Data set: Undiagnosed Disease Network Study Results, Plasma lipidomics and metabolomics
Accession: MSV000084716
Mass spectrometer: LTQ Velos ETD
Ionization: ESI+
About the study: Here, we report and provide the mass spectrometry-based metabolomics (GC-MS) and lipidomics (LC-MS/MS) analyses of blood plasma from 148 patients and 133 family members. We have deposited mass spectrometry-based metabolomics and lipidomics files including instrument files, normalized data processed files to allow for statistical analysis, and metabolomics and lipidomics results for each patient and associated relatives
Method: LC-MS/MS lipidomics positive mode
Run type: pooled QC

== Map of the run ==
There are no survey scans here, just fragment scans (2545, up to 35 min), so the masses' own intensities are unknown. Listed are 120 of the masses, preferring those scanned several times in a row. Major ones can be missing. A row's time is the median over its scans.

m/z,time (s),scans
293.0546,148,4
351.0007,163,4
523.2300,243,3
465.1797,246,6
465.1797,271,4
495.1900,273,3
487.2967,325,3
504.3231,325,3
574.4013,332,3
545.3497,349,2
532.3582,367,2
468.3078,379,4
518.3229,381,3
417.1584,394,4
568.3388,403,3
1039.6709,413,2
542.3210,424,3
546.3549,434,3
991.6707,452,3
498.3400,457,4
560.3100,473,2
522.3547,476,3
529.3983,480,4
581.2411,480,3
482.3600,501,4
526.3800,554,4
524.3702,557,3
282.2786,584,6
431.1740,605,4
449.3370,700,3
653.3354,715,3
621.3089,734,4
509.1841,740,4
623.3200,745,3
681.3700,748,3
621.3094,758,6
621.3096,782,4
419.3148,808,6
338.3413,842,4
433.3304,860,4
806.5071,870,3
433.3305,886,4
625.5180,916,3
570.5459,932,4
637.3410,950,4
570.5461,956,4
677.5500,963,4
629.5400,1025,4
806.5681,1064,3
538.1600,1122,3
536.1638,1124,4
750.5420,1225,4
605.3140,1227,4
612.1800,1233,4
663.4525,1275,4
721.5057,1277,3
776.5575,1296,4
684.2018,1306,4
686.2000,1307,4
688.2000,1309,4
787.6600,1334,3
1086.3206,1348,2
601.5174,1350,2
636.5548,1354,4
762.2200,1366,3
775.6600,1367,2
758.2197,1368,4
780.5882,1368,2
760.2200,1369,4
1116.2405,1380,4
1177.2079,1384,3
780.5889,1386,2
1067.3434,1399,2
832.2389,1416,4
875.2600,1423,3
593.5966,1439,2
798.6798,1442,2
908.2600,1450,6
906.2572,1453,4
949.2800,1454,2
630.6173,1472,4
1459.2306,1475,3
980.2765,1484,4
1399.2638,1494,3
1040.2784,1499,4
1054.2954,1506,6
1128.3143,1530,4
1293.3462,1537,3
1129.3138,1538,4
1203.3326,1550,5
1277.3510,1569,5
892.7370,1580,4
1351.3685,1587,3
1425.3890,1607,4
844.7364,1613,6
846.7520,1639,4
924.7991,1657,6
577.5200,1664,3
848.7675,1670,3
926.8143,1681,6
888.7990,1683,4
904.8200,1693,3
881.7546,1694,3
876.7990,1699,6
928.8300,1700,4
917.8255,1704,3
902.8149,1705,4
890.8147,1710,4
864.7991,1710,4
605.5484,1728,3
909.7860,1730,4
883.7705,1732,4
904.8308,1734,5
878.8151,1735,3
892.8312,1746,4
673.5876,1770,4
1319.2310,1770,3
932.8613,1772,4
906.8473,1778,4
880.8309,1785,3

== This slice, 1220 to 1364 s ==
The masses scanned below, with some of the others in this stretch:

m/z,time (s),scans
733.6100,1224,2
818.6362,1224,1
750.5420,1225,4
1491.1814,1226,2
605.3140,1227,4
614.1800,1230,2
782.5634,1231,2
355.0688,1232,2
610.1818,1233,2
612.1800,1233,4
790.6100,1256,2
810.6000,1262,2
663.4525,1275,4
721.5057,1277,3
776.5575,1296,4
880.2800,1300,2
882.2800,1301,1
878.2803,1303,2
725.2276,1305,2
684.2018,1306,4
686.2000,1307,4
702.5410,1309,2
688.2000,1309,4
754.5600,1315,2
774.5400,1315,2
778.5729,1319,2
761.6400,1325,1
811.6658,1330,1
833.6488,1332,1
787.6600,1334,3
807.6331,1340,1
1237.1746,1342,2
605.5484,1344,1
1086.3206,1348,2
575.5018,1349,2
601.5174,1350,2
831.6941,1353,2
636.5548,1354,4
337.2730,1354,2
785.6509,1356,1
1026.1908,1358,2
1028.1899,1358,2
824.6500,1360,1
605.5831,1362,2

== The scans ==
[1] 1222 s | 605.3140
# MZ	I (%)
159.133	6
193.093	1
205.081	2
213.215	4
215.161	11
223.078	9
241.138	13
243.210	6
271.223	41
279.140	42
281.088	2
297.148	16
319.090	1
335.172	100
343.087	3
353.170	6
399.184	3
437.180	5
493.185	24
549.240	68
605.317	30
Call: The ion is C33H51O6P2+. A better scan would help confirm this.

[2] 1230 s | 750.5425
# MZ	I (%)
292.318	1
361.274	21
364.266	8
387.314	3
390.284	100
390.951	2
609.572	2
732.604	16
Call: The ion is C43H77NO7P+. A better scan would help confirm this.

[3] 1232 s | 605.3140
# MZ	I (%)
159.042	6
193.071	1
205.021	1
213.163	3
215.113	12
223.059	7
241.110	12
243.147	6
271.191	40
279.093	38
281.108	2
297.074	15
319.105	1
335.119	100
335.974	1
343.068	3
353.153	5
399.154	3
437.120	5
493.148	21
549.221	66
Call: The ion is C33H51O6P2+. A better scan would help confirm this.

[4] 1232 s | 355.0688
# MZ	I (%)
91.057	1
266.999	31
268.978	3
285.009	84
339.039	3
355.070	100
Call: Likely siloxane background ion. Estimated probability 0.95.

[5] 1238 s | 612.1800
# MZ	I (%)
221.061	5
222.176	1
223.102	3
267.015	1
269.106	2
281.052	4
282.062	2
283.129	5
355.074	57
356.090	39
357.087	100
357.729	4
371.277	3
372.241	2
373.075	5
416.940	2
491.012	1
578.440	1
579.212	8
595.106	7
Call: Likely siloxane background ion. A better scan would help confirm this. Estimated probability 0.93.

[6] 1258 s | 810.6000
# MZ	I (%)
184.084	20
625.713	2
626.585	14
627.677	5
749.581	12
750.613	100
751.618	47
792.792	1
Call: Likely the lipid PC 38:4 (C46H84NO8P, [M+H]+). Estimated probability 0.80.
Peak assignments:
626.585 C42H76NO2+
749.581 C45H82O6P+

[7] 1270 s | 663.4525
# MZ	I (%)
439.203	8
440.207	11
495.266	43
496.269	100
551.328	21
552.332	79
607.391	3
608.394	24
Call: Likely Tris(2,4-di-tert-butylphenyl)phosphate, CC(C)(C)c1ccc(OP(=O)(Oc2ccc(C(C)(C)C)cc2C(C)(C)C)Oc2ccc(C(C)(C)C)cc2C(C)(C)C)c(C(C)(C)C)c1 (C42H63O4P, [M+H]+).

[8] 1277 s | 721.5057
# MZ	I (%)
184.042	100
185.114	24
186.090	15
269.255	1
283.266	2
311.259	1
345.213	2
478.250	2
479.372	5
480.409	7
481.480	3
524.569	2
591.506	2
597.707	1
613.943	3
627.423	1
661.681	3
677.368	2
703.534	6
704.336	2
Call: Tentative composition C38H73O12+. A better scan would help confirm this.

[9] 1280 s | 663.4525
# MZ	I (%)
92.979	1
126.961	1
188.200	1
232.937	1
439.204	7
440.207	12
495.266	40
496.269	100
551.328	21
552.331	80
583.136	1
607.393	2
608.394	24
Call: Likely Tris(2,4-di-tert-butylphenyl)phosphate, CC(C)(C)c1ccc(OP(=O)(Oc2ccc(C(C)(C)C)cc2C(C)(C)C)Oc2ccc(C(C)(C)C)cc2C(C)(C)C)c(C(C)(C)C)c1 (C42H63O4P, [M+H]+).

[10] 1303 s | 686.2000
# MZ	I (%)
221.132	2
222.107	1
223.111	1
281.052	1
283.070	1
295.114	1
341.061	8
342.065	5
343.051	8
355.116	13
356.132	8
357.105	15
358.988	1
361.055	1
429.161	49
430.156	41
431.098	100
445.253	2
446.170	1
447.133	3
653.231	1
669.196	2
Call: Likely siloxane background ion. A better scan would help confirm this. Estimated probability 0.93.

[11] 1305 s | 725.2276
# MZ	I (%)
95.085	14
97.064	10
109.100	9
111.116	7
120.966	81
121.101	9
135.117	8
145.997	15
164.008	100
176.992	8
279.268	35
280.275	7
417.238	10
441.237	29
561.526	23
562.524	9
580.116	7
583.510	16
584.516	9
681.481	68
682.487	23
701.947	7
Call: Tentative composition C33H41O18+. A better scan would help confirm this. Much of the strong signal is not assigned to this ion.

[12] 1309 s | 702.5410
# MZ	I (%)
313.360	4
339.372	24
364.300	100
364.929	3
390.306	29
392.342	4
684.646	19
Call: Tentative composition C39H77NO7P+. A better scan would help confirm this. Estimated probability 0.70.
Peak assignments:
364.300 C26H38N+

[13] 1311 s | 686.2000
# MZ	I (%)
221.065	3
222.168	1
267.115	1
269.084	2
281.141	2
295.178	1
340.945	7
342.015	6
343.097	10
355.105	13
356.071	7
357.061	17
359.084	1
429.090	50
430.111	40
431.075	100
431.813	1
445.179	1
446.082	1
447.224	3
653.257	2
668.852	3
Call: Likely siloxane background ion. A better scan would help confirm this. Estimated probability 0.93.

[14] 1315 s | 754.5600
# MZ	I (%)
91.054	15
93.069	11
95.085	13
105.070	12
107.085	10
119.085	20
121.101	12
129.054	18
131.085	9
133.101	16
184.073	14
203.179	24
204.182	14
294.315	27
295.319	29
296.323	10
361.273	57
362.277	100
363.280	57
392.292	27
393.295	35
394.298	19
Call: Small ions: 133.101 C10H13+, 131.085 C10H11+, 129.054 C6H9O3+, 121.101 C9H13+, 119.085 C9H11+, 107.085 C8H11+, 105.070 C8H9+, 95.085 C7H11+, 93.069 C7H9+, 91.054 C7H7+.

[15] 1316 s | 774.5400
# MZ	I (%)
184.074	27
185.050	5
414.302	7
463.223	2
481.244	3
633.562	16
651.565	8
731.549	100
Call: Tentative composition C43H78NNaO7P+. A better scan would help confirm this. Much of the strong signal is not assigned to this ion.

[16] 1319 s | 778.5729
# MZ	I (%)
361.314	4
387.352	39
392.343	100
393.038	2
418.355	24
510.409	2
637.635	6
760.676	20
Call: Tentative composition C45H81NO7P+. A better scan would help confirm this. Estimated probability 0.80.

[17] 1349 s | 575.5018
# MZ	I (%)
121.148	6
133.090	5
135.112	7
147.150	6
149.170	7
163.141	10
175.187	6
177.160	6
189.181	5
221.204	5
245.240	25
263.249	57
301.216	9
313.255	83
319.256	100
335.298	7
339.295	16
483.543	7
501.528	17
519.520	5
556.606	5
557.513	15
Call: Tentative composition C37H67O4+. A better scan would help confirm this.

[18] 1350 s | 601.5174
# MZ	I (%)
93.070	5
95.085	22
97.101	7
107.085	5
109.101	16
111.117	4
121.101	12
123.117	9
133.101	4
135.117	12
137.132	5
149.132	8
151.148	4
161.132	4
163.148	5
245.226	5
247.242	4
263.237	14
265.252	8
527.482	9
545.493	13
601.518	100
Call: Tentative composition C39H69O4+. Estimated probability 0.85.
Peak assignments:
93.070 C7H9+
95.085 C7H11+
97.101 C7H13+
107.085 C8H11+
109.101 C8H13+
111.117 C8H15+
121.101 C9H13+
123.117 C9H15+
133.101 C10H13+
135.117 C10H15+
137.132 C10H17+
149.132 C11H17+
151.148 C11H19+
161.132 C12H17+
163.148 C12H19+
245.226 C18H29+
247.242 C18H31+
263.237 C18H31O+
265.252 C18H33O+
527.482 C36H63O2+
545.493 C36H65O3+
601.518 precursor

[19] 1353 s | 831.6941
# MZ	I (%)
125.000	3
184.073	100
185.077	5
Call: C47H96N2O7P+; most likely C47H95N2O7P as [M+H]+. No structure assigned. Estimated probability 0.85.
Peak assignments:
184.073 C5H15NO4P+

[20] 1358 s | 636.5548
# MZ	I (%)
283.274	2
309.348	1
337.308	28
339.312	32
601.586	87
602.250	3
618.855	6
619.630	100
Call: Likely inorganic or metal-containing ion. Estimated probability 0.80.

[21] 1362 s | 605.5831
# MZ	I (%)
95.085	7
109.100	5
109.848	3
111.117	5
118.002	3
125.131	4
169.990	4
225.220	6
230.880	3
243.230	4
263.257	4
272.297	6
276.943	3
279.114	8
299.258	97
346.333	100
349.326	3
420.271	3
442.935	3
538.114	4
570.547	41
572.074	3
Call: Losses from the precursor: H2O + NH3 to 570.547. Small ions: 111.117 C8H15+, 95.085 C7H11+.

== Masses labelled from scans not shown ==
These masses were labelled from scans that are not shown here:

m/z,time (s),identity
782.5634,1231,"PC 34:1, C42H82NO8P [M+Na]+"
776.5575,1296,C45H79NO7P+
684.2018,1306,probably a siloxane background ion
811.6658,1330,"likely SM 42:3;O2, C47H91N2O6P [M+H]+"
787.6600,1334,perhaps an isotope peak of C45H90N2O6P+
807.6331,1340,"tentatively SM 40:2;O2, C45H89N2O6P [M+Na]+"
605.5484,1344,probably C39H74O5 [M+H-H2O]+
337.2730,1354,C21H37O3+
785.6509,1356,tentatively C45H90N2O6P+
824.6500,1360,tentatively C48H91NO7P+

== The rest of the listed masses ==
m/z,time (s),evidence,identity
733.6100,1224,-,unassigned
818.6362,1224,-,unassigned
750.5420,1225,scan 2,probably C43H77NO7P+
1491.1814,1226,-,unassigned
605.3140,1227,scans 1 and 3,probably C33H51O6P2+
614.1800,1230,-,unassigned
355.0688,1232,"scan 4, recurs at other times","probably a siloxane background ion (perhaps background, or a peak's tail)"
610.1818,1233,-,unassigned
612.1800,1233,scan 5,probably a siloxane background ion
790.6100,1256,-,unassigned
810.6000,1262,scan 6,"likely PC 38:4, C46H84NO8P [M+H]+"
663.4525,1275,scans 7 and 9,"likely Tris(2,4-di-tert-butylphenyl)phosphate, C42H63O4P [M+H]+, usually a lab contaminant"
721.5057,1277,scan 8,tentatively C38H73O12+
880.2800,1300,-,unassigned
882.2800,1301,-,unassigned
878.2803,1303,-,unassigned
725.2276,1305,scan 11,tentatively C33H41O18+ (the spectrum may be mixed)
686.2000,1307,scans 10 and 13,probably a siloxane background ion
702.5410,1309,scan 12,tentatively C39H77NO7P+
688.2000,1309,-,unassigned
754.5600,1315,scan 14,unassigned
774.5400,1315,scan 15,tentatively C43H78NNaO7P+ (the spectrum may be mixed)
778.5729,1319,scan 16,tentatively C45H81NO7P+
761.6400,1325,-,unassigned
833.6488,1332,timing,probably [M+Na]+ of the molecule that gives 811.6658 (likely SM 42:3;O2)
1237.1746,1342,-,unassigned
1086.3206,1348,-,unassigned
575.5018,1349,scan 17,tentatively C37H67O4+
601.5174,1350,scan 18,tentatively C39H69O4+
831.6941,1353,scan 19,probably C47H95N2O7P [M+H]+
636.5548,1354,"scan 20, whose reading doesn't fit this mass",unassigned
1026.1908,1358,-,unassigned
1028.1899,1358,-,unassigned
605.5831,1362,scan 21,unassigned

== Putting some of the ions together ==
- At 1330 s, 2 masses probably come from one molecule, likely SM 42:3;O2 (C47H91N2O6P): 811.6658 [M+H]+ and 833.6488 [M+Na]+.